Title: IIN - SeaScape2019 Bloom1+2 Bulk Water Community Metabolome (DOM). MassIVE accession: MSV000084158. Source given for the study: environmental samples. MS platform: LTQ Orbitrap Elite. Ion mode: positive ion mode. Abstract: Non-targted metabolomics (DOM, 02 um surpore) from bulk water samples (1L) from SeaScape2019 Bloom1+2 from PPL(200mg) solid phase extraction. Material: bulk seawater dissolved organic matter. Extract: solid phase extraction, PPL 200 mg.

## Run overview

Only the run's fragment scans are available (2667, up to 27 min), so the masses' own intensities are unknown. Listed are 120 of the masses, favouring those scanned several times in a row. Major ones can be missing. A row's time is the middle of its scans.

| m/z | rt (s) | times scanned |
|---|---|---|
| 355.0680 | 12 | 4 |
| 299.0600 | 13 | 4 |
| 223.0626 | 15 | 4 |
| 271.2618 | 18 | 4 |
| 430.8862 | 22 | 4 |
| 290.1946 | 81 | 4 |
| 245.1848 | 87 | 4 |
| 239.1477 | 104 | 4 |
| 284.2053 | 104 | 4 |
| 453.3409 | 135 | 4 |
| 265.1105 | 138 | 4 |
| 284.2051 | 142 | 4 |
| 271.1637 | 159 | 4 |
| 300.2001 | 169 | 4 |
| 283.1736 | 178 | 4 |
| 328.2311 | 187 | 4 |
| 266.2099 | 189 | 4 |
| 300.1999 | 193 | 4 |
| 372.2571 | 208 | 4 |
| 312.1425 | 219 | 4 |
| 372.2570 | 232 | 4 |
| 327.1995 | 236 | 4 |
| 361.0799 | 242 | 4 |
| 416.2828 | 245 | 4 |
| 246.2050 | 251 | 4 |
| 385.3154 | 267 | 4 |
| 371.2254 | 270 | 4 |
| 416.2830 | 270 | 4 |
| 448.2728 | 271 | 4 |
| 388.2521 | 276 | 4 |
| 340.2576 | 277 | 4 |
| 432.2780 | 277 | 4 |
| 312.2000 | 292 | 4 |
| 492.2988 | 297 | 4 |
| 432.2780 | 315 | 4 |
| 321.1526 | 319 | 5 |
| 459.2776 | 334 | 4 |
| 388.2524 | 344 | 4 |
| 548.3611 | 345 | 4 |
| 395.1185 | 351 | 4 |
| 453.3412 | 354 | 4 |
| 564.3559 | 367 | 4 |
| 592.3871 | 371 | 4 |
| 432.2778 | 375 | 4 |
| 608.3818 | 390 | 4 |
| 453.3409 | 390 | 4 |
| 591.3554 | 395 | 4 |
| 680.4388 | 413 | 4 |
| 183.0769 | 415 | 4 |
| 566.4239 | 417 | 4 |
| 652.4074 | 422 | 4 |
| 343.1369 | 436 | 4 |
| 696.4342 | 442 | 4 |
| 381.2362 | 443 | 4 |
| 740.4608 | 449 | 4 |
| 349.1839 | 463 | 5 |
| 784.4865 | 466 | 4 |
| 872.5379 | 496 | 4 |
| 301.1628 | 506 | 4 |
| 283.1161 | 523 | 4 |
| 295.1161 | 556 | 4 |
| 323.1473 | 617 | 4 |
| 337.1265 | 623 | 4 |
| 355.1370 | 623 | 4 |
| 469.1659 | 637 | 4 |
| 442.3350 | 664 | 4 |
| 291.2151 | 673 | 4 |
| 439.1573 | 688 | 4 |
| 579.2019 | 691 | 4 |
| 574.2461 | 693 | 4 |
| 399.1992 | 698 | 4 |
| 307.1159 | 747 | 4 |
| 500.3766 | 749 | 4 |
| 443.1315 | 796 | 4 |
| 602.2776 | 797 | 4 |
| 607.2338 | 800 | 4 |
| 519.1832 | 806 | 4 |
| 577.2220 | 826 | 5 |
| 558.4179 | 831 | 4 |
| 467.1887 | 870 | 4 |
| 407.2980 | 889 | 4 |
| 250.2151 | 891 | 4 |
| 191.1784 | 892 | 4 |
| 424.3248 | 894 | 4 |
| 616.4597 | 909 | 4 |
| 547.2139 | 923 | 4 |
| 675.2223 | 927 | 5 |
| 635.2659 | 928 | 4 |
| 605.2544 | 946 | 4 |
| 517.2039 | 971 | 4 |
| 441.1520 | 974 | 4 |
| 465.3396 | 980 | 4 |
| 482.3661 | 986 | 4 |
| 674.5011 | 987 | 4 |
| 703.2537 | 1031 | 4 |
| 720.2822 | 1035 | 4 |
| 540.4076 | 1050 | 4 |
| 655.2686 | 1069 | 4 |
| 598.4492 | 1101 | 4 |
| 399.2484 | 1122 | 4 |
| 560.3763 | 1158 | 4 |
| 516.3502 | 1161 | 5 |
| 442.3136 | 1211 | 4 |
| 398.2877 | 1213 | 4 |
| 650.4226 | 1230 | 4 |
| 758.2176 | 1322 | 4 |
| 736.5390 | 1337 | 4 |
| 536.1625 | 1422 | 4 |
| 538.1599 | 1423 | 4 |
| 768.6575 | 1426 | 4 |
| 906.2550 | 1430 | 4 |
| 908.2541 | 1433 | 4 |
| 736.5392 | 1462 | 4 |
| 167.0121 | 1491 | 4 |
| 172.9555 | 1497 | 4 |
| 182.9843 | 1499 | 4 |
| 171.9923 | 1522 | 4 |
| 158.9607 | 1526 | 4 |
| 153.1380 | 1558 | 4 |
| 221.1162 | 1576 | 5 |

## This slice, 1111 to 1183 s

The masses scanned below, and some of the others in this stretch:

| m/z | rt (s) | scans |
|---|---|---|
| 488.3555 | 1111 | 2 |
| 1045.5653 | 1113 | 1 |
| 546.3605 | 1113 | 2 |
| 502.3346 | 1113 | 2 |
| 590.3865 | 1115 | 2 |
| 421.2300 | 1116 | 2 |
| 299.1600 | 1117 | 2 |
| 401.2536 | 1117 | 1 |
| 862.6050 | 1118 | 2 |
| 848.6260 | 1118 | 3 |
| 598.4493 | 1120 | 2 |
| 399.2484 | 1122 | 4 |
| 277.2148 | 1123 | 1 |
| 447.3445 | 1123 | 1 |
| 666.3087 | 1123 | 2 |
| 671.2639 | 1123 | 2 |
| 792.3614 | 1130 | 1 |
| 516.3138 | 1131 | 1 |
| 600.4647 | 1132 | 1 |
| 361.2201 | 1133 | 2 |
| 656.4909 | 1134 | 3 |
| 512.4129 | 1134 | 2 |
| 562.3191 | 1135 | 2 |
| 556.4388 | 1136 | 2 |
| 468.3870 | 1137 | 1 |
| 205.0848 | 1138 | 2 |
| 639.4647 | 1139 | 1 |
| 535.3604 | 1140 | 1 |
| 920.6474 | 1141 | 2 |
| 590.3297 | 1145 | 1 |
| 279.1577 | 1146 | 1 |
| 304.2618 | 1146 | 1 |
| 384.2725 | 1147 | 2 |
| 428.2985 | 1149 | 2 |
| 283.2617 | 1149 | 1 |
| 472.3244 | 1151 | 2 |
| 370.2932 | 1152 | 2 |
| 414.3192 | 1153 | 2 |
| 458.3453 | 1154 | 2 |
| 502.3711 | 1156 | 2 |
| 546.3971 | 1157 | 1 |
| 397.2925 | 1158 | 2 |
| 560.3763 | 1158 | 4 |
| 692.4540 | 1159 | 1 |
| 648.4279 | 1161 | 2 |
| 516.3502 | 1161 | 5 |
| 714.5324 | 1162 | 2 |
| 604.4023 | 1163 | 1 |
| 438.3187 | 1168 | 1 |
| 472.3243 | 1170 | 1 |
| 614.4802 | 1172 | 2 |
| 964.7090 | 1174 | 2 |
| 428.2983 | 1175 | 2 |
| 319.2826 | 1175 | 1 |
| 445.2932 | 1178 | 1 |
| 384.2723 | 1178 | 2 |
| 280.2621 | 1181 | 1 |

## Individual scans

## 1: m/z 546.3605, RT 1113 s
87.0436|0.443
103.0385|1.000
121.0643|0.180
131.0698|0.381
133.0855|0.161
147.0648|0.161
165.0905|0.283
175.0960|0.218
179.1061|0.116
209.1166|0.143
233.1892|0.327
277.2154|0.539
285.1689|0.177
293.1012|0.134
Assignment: C28H52NO9+; most likely C28H48O9 as [M+NH4]+. No structure assigned. Likely class: Benzene and substituted derivatives.
Ranked candidates for C28H48O9 [M+NH4]+:
  CC(C)(C)CC(C)(C)c1ccc(OCCOCCOCCOCCOCCOCCOCC(=O)O)cc1 (in silico): 0.22
  CCCCCCCCc1ccc(OCCOCCOCCOCCOCCOCCOCC(=O)O)cc1: 0.06
  something else: 0.72
Peaks:
  87.0436 C4H7O2+
  103.0385 C4H7O3+
  121.0643 C8H9O+
  131.0698 C6H11O3+
  133.0855 C6H13O3+
  147.0648 C6H11O4+
  165.0905 C10H13O2+
  175.0960 C8H15O4+
  179.1061 C11H15O2+
  209.1166 C12H17O3+
  233.1892 C16H25O+
  277.2154 C18H29O2+
  285.1689 C15H25O5+
  293.1012 C15H17O6+

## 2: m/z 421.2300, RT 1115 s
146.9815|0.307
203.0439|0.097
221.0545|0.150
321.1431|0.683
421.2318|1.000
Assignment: C18H39NaO7P+; most likely C18H39O7P as [M+Na]+. No structure assigned. Likely class: Organic phosphoric acids and derivatives.
Ranked candidates for C18H39O7P [M+Na]+:
  Tri(butoxyethyl)phosphate, CCCCOCCOP(=O)(OCCOCCCC)OCCOCCCC: 0.17
  something else: 0.83
Peaks:
  146.9815 C2H5NaO4P+
  203.0439 C6H13NaO4P+
  221.0545 C6H15NaO5P+
  321.1431 C12H27NaO6P+
  421.2318 C18H39NaO7P+ precursor

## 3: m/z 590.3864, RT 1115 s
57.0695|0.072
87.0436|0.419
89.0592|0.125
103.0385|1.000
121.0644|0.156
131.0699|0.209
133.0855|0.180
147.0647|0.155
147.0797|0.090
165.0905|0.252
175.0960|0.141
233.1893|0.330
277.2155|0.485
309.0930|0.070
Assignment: C30H56NO10+; most likely C30H52O10 as [M+NH4]+. No structure assigned. Likely class: Benzene and substituted derivatives.
Ranked candidates for C30H52O10 [M+NH4]+:
  CC(C)(C)CC(C)(C)c1ccc(OCCOCCOCCOCCOCCOCCOCCOCC(=O)O)cc1 (in silico): 0.18
  CCCCCCCCc1ccc(OCCOCCOCCOCCOCCOCCOCCOCC(=O)O)cc1: 0.07
  something else: 0.75
Peaks:
  57.0695 C4H9+
  87.0436 C4H7O2+
  89.0592 C4H9O2+
  103.0385 C4H7O3+
  121.0644 C8H9O+
  131.0699 C6H11O3+
  133.0855 C6H13O3+
  147.0647 C6H11O4+
  147.0797 C10H11O+
  165.0905 C10H13O2+
  175.0960 C8H15O4+
  233.1893 C16H25O+
  277.2155 C18H29O2+

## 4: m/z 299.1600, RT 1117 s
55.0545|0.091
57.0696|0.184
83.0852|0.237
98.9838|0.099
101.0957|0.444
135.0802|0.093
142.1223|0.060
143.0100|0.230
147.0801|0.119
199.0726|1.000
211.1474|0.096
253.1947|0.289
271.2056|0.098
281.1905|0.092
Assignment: C12H27O6P, [M+H]+: Bis(2-butoxyethyl) hydrogen phosphate or an isomer (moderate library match). CCCCOCCOP(=O)(O)OCCOCCCC.
Peaks:
  55.0545 C4H7+
  57.0696 C4H9+
  83.0852 C6H11+
  98.9838 H4O4P+
  101.0957 C6H13O+
  143.0100 C2H8O5P+
  199.0726 C6H16O5P+

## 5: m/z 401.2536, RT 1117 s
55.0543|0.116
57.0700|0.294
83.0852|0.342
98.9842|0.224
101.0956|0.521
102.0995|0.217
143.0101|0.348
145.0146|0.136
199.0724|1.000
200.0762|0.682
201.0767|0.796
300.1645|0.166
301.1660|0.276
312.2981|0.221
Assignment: By mass alone: 101.0956 C6H13O+, 83.0852 C6H11+, 57.0700 C4H9+, 55.0543 C4H7+.

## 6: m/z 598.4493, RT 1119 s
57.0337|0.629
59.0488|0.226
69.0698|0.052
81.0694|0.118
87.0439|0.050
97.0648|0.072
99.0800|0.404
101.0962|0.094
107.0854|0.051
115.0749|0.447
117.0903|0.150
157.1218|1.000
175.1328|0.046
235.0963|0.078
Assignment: C30H64NO10+; most likely C30H60O10 as [M+NH4]+. No structure assigned. Likely class: Organooxygen compounds.
Ranked candidates for C30H60O10 [M+NH4]+:
  C=CCOCC(C)OCC(C)OCC(C)OCC(C)OCC(C)OCC(C)OCC(C)OCC(C)OCC(C)O (in silico): 0.18
  C=CCOC(C)COC(C)COC(C)COC(C)COC(C)COC(C)COC(C)COC(C)COC(C)CO (in silico): 0.05
  something else: 0.77
Peaks:
  57.0337 C3H5O+
  59.0488 C3H7O+
  69.0698 C5H9+
  81.0694 C6H9+
  87.0439 C4H7O2+
  97.0648 C6H9O+
  99.0800 C6H11O+
  101.0962 C6H13O+
  107.0854 C8H11+
  115.0749 C6H11O2+
  117.0903 C6H13O2+
  157.1218 C9H17O2+
  175.1328 C9H19O3+
  235.0963 C13H15O4+

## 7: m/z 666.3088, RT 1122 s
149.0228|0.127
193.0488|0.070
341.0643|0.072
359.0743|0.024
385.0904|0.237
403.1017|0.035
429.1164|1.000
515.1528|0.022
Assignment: Composition C33H48NO13+; not identified further. This ion alone may not settle the call. Some main peaks are unassigned, so the spectrum may be mixed.

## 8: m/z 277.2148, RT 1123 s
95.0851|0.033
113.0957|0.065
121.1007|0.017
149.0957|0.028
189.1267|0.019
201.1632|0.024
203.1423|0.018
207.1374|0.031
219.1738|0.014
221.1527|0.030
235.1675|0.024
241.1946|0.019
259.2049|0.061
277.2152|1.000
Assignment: Composition C18H29O2+; not identified further. This scan alone may not settle the call.
Peaks:
  95.0851 C7H11+
  113.0957 C7H13O+
  121.1007 C9H13+
  149.0957 C10H13O+
  189.1267 C13H17O+ (C5H12O lost)
  201.1632 C15H21+ (C3H8O2 lost)
  203.1423 C14H19O+ (C4H10O lost)
  207.1374 C13H19O2+ (C5H10 lost)
  219.1738 C15H23O+ (C3H6O lost)
  221.1527 C14H21O2+ (C4H8 lost)
  235.1675 C15H23O2+ (C3H6 lost)
  241.1946 C18H25+ (2 H2O lost)
  259.2049 C18H27O+ (H2O lost)
  277.2152 C18H29O2+ precursor

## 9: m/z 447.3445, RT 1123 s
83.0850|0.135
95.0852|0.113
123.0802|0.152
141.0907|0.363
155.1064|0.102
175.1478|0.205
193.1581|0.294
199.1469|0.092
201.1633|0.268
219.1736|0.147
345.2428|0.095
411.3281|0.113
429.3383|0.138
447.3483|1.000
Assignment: Candidate ion formulas, none certain: C28H47O4+ 0.81. If C28H47O4+: peaks explained: 219.1736 C15H23O+, 201.1633 C15H21+, 199.1469 C15H19+, 193.1581 C13H21O+, 175.1478 C13H19+, 155.1064 C9H15O2+, 141.0907 C8H13O2+, 123.0802 C8H11O+, 95.0852 C7H11+, 83.0850 C6H11+.

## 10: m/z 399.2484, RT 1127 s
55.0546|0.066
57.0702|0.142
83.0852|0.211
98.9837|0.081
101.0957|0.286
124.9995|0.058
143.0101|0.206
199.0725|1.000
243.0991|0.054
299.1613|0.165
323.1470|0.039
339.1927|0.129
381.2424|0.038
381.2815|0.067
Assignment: C18H39O7P, [M+H]+: Tri(butoxyethyl)phosphate or an isomer (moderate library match). CCCCOCCOP(=O)(OCCOCCCC)OCCOCCCC. Class: Organic acids and derivatives > Organic phosphoric acids and derivatives.
Peaks:
  57.0702 C4H9+
  83.0852 C6H11+
  98.9837 H4O4P+
  101.0957 C6H13O+
  124.9995 C2H6O4P+
  143.0101 C2H8O5P+
  199.0725 C6H16O5P+
  243.0991 C8H20O6P+
  299.1613 C12H28O6P+

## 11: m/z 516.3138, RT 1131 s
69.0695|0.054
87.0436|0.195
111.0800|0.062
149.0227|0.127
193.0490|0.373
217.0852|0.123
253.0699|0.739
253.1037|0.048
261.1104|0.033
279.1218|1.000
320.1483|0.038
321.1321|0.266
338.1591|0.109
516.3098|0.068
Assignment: Ion formula probably C26H46NO9+.
Peaks:
  69.0695 C5H9+
  87.0436 C4H7O2+
  111.0800 C7H11O+
  149.0227 C8H5O3+
  193.0490 C10H9O4+
  217.0852 C13H13O3+
  253.0699 C12H13O6+
  279.1218 C15H19O5+
  516.3098 C26H46NO9+ precursor

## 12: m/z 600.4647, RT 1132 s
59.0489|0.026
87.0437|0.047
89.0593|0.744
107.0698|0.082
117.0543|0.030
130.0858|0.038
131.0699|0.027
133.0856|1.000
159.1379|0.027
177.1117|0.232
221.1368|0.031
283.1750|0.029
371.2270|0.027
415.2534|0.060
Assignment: Likely Polidocanol, CCCCCCCCCCCCOCCOCCOCCOCCOCCOCCOCCOCCOCCO or a close isomer (C30H62O10, [M+NH4]+). Likely class: Organooxygen compounds.
Peaks:
  87.0437 C4H7O2+
  89.0593 C4H9O2+
  107.0698 C4H11O3+
  133.0856 C6H13O3+
  177.1117 C8H17O4+
  415.2534 C18H39O10+

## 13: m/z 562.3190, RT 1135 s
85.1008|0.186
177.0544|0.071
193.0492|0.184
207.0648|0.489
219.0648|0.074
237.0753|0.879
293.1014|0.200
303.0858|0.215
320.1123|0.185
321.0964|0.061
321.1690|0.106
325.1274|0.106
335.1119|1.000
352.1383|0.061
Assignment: By mass alone: 85.1008 C6H13+.

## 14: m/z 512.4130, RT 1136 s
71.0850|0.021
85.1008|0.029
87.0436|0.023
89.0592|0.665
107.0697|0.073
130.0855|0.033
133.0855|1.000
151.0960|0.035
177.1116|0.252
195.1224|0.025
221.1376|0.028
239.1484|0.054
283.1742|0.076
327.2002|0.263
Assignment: C26H58NO8+; most likely C26H54O8 as [M+NH4]+. No structure assigned. Likely class: Organooxygen compounds.
Peaks:
  89.0592 C4H9O2+
  107.0697 C4H11O3+
  133.0855 C6H13O3+
  177.1116 C8H17O4+
  239.1484 C10H23O6+
  283.1742 C12H27O7+
  327.2002 C14H31O8+

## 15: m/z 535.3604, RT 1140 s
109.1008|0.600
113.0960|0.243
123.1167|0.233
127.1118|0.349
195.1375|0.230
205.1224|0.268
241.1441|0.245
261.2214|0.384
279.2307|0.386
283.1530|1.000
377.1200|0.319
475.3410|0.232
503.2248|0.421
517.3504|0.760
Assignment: Composition C31H51O7+; not identified further.
Peaks:
  109.1008 C8H13+
  113.0960 C7H13O+
  123.1167 C9H15+
  127.1118 C8H15O+
  195.1375 C12H19O2+
  205.1224 C13H17O2+
  261.2214 C18H29O+
  279.2307 C18H31O2+
  283.1530 C15H23O5+
  475.3410 C29H47O5+ (C2H4O2 lost)
  517.3504 C31H49O6+ (H2O lost)

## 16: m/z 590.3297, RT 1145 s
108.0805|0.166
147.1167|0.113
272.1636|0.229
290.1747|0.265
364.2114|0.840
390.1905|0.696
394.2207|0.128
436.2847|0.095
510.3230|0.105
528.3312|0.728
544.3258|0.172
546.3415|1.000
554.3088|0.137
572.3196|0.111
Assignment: C32H48NO9+; most likely C32H47NO9 as [M+H]+. No structure assigned.
Peaks:
  108.0805 C7H10N+
  147.1167 C11H15+
  272.1636 C17H22NO2+
  290.1747 C17H24NO3+
  364.2114 C20H30NO5+
  390.1905 C21H28NO6+
  394.2207 C21H32NO6+
  436.2847 C28H38NO3+
  528.3312 C31H46NO6+ (CH2O3 lost)
  544.3258 C31H46NO7+ (CH2O2 lost)
  546.3415 C31H48NO7+ (CO2 lost)
  554.3088 C32H44NO7+ (2 H2O lost)
  572.3196 C32H46NO8+ (H2O lost)

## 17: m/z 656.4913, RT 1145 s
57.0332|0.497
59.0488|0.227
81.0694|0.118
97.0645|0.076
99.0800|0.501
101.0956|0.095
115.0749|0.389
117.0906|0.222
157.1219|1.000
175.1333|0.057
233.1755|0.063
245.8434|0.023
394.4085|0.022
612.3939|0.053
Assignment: C33H70NO11+; most likely C33H66O11 as [M+NH4]+. No structure assigned. Likely class: Organooxygen compounds.
Ranked candidates for C33H66O11 [M+NH4]+:
  C=CCOCC(C)OCC(C)OCC(C)OCC(C)OCC(C)OCC(C)OCC(C)OCC(C)OCC(C)OCC(C)O (in silico): 0.10
  C=CCOC(C)COC(C)COC(C)COC(C)COC(C)COC(C)COC(C)COC(C)COC(C)COC(C)CO (in silico): 0.08
  CCC(C)(C)C(=O)OCC(C)OCC(C)OCC(C)OCC(C)OCC(C)OCC(C)OCC(C)OCC(C)OCC(C)O: 0.03
  C=CCOCCCOCCCOCCCOCCCOCCCOCCCOCCCOCCCOCCCOCC(C)O: 0.03
  something else: 0.76
Peaks:
  57.0332 C3H5O+
  59.0488 C3H7O+
  81.0694 C6H9+
  97.0645 C6H9O+
  99.0800 C6H11O+
  101.0956 C6H13O+
  115.0749 C6H11O2+
  117.0906 C6H13O2+
  157.1219 C9H17O2+
  175.1333 C9H19O3+

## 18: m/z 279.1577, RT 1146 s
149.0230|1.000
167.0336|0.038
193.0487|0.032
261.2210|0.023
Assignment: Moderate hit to Dibutyl phthalate, c1cccc(C(=O)OCCCC)c1C(=O)OCCCC; C16H22O4 as [M+H]+. The formula is firmer than the structure. (Benzenoids > Benzene and substituted derivatives).
Peaks:
  149.0230 C8H5O3+

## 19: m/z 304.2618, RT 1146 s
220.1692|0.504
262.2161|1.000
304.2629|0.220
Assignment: C20H34NO+; most likely C20H33NO as [M+H]+. No structure assigned. Likely class: Benzene and substituted derivatives.
Ranked candidates for C20H33NO [M+H]+:
  CCCCCCCC(=O)Nc1c(C(C)C)cccc1C(C)C (in silico): 0.16
  something else: 0.84
Peaks:
  220.1692 C14H22NO+ (C6H12 lost)
  262.2161 C17H28NO+ (C3H6 lost)
  304.2629 C20H34NO+ precursor

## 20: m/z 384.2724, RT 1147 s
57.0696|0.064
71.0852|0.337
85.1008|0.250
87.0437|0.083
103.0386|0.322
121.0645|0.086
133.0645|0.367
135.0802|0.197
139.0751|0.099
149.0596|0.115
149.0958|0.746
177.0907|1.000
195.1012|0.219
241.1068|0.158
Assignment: C21H38NO5+; most likely C21H34O5 as [M+NH4]+. No structure assigned.
Peaks:
  57.0696 C4H9+
  71.0852 C5H11+
  85.1008 C6H13+
  87.0437 C4H7O2+
  103.0386 C4H7O3+
  121.0645 C8H9O+
  133.0645 C9H9O+
  135.0802 C9H11O+
  139.0751 C8H11O2+
  149.0596 C9H9O2+
  149.0958 C10H13O+
  177.0907 C11H13O2+
  195.1012 C11H15O3+
  241.1068 C12H17O5+

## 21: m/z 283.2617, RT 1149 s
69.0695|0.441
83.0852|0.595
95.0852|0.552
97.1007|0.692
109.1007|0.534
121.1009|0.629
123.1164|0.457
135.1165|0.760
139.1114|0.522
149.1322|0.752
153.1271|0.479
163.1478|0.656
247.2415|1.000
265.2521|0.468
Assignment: Composition C18H35O2+; not identified further.
Peaks:
  69.0695 C5H9+
  83.0852 C6H11+
  95.0852 C7H11+
  97.1007 C7H13+
  109.1007 C8H13+
  121.1009 C9H13+
  123.1164 C9H15+
  135.1165 C10H15+
  139.1114 C9H15O+
  149.1322 C11H17+
  153.1271 C10H17O+
  247.2415 C18H31+ (2 H2O lost)
  265.2521 C18H33O+ (H2O lost)

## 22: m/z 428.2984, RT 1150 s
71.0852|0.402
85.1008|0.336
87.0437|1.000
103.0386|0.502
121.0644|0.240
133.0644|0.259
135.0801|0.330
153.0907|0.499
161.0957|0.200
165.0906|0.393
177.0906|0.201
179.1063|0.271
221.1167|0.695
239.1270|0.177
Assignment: Composition C23H42NO6+; not identified further.
Peaks:
  71.0852 C5H11+
  85.1008 C6H13+
  87.0437 C4H7O2+
  103.0386 C4H7O3+
  121.0644 C8H9O+
  133.0644 C9H9O+
  135.0801 C9H11O+
  153.0907 C9H13O2+
  161.0957 C11H13O+
  165.0906 C10H13O2+
  177.0906 C11H13O2+
  179.1063 C11H15O2+
  221.1167 C13H17O3+
  239.1270 C13H19O4+

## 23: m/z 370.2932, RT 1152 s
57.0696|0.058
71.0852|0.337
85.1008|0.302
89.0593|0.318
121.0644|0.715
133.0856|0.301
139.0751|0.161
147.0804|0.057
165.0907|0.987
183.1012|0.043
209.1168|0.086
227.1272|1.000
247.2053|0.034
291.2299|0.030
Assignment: C21H40NO4+; most likely C21H36O4 as [M+NH4]+. No structure assigned. Likely class: Phenol ethers.
Ranked candidates for C21H36O4 [M+NH4]+:
  CCCCCCC(C)(C)c1ccc(OCCOCCOCCO)cc1: 0.29
  something else: 0.71
Peaks:
  57.0696 C4H9+
  71.0852 C5H11+
  85.1008 C6H13+
  121.0644 C8H9O+
  139.0751 C8H11O2+
  147.0804 C10H11O+
  165.0907 C10H13O2+
  183.1012 C10H15O3+
  227.1272 C12H19O4+

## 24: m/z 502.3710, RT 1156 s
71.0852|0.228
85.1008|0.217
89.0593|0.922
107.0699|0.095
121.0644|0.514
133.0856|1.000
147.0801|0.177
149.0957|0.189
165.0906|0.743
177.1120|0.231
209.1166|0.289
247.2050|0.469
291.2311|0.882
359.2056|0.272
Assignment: Composition C27H52NO7+; not identified further. Likely class: Benzene and substituted derivatives.
Peaks:
  71.0852 C5H11+
  85.1008 C6H13+
  107.0699 C4H11O3+
  121.0644 C8H9O+
  147.0801 C10H11O+
  149.0957 C10H13O+
  165.0906 C10H13O2+
  209.1166 C12H17O3+
  247.2050 C17H27O+
  359.2056 C18H31O7+

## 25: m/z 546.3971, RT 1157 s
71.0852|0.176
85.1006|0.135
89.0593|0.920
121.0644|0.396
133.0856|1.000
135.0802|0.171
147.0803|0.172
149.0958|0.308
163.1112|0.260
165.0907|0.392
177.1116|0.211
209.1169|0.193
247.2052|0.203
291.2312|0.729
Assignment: [M+NH4]+ of C29H52O8; a weak lead is CCCCCCCCCc1ccc(OCCOCCOCCOCCOCCOCCOCCO)cc1 or something close to it. Likely class: Benzene and substituted derivatives.
Ranked candidates for C29H52O8 [M+NH4]+:
  CCCCCCCCCc1ccc(OCCOCCOCCOCCOCCOCCOCCO)cc1: 0.21
  CCCCCCC(C)(C)c1ccc(OCCOCCOCCOCCOCCOCCOCCO)cc1: 0.18
  something else: 0.61
Peaks:
  71.0852 C5H11+
  85.1006 C6H13+
  121.0644 C8H9O+
  135.0802 C9H11O+
  147.0803 C10H11O+
  149.0958 C10H13O+
  163.1112 C11H15O+
  165.0907 C10H13O2+
  209.1169 C12H17O3+
  247.2052 C17H27O+
  291.2312 C19H31O2+

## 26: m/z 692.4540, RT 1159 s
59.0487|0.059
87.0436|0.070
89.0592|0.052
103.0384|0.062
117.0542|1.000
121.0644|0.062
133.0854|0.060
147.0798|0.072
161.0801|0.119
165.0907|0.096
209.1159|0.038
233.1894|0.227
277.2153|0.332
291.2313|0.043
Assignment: C35H66NO12+; most likely C35H62O12 as [M+NH4]+. No structure assigned. Likely class: Benzene and substituted derivatives.
Ranked candidates for C35H62O12 [M+NH4]+:
  COC(=O)COCCOCCOCCOCCOCCOCCOCCOCCOCCOc1ccc(C(C)(C)CC(C)(C)C)cc1 (in silico): 0.20
  CCCCCCCCc1ccc(OCCOCCOCCOCCOCCOCCOCCOCCOCCOCC(=O)OC)cc1: 0.06
  something else: 0.74
Peaks:
  59.0487 C3H7O+
  87.0436 C4H7O2+
  89.0592 C4H9O2+
  103.0384 C4H7O3+
  117.0542 C5H9O3+
  121.0644 C8H9O+
  133.0854 C6H13O3+
  147.0798 C10H11O+
  161.0801 C7H13O4+
  165.0907 C10H13O2+
  233.1894 C16H25O+
  277.2153 C18H29O2+
  291.2313 C19H31O2+

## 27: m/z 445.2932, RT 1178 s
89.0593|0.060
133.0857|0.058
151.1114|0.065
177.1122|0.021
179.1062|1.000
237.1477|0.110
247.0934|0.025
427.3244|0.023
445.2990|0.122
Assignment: Candidate ion formulas, none certain: C27H41O5+ 0.68. If C27H41O5+: peaks explained: 237.1477 C14H21O3+, 179.1062 C11H15O2+, 151.1114 C10H15O+.

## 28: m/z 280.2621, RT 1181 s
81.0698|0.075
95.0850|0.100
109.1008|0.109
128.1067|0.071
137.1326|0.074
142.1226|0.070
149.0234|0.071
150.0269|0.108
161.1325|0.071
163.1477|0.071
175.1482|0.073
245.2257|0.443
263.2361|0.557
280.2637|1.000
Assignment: Likely the lipid FA 18:2 amide (C18H33NO, [M+H]+).
Peaks:
  81.0698 C6H9+
  95.0850 C7H11+
  109.1008 C8H13+
  128.1067 C7H14NO+
  137.1326 C10H17+
  142.1226 C8H16NO+
  163.1477 C12H19+
  245.2257 C18H29+ (H2O + NH3 lost)
  263.2361 C18H31O+ (NH3 lost)
  280.2637 C18H34NO+ precursor

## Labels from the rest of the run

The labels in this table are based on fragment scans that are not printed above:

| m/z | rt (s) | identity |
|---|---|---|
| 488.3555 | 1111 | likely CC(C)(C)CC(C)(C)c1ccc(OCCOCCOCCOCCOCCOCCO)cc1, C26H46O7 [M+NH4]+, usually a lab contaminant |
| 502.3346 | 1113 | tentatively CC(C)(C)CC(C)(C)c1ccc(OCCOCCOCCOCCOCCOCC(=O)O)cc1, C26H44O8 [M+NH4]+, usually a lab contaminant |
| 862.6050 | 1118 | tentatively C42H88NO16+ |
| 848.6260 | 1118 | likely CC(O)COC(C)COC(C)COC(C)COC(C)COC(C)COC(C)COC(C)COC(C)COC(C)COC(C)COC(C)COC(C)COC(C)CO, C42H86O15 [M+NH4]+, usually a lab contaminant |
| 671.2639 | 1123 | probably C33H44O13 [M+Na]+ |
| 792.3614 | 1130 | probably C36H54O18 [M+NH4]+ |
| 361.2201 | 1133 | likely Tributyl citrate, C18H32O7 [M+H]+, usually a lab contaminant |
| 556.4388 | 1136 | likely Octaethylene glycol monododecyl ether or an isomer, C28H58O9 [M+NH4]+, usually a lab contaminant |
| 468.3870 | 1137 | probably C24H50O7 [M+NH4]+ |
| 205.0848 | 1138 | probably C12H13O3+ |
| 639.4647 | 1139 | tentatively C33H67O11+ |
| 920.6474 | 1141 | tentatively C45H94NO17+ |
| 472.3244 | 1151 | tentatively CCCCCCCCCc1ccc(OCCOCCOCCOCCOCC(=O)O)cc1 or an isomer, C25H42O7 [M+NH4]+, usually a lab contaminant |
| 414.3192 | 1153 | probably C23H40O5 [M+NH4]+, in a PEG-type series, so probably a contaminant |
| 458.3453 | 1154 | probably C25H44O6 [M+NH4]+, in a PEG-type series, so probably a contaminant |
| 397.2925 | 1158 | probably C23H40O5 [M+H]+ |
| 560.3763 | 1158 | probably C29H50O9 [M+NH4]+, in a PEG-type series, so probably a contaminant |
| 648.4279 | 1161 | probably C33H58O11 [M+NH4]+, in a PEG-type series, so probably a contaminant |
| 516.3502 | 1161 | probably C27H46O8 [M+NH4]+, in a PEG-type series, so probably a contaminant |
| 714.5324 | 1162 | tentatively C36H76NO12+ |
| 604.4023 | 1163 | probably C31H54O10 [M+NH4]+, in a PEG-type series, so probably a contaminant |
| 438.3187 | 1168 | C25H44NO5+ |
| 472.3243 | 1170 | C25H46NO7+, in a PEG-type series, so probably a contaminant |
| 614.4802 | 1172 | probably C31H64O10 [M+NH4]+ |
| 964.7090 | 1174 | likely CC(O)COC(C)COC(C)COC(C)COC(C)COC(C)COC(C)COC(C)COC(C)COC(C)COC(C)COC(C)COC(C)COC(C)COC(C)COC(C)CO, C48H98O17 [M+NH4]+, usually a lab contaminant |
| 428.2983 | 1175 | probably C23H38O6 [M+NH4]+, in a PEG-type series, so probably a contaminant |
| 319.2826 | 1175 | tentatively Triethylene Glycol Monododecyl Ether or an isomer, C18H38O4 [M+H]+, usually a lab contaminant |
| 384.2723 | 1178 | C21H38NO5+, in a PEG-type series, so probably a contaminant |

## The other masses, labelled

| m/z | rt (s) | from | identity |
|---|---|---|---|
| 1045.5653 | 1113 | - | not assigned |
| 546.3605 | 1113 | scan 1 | probably C28H48O9 [M+NH4]+ |
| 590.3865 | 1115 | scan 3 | probably C30H52O10 [M+NH4]+ |
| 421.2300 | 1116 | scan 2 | probably C18H39O7P [M+Na]+ |
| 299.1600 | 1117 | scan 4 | tentatively Bis(2-butoxyethyl) hydrogen phosphate or an isomer, C12H27O6P [M+H]+, usually a lab contaminant |
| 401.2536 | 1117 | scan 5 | not assigned |
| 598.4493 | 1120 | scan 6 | probably C30H60O10 [M+NH4]+ |
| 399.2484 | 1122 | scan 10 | tentatively Tri(butoxyethyl)phosphate or an isomer, C18H39O7P [M+H]+, usually a lab contaminant |
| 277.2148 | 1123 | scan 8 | probably C18H29O2+ |
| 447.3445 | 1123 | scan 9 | not assigned |
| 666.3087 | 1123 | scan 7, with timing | probably [M+NH4]+ of the molecule that gives 671.2639 (C33H44O13) |
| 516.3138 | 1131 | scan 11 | tentatively C26H46NO9+ |
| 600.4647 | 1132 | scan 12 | likely Polidocanol or an isomer, C30H62O10 [M+NH4]+, usually a lab contaminant |
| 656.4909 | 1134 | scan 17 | probably C33H66O11 [M+NH4]+ |
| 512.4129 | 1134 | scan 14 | probably C26H54O8 [M+NH4]+ |
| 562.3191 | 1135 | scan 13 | not assigned |
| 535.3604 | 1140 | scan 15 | C31H51O7+ |
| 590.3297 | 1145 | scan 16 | probably C32H47NO9 [M+H]+ |
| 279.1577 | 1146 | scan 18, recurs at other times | tentatively Dibutyl phthalate or an isomer, C16H22O4 [M+H]+, usually a lab contaminant (perhaps background, or a peak's tail) |
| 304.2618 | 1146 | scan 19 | probably C20H33NO [M+H]+ |
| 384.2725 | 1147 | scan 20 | probably C21H34O5 [M+NH4]+, in a PEG-type series, so probably a contaminant |
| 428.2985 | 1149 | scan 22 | C23H42NO6+, in a PEG-type series, so probably a contaminant |
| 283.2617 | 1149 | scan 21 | C18H35O2+ |
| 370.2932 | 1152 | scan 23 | probably C21H36O4 [M+NH4]+, in a PEG-type series, so probably a contaminant |
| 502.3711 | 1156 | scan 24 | C27H52NO7+, in a PEG-type series, so probably a contaminant |
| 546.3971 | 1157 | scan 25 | tentatively CCCCCCCCCc1ccc(OCCOCCOCCOCCOCCOCCOCCO)cc1 or an isomer, C29H52O8 [M+NH4]+, usually a lab contaminant |
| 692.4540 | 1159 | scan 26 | probably C35H62O12 [M+NH4]+, in a PEG-type series, so probably a contaminant |
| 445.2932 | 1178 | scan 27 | not assigned |
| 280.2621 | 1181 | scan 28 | likely FA 18:2 amide, C18H33NO [M+H]+ |

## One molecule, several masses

- At 1123 s, 2 masses probably come from one molecule, C33H44O13: 671.2639 [M+Na]+ and 666.3087 [M+NH4]+.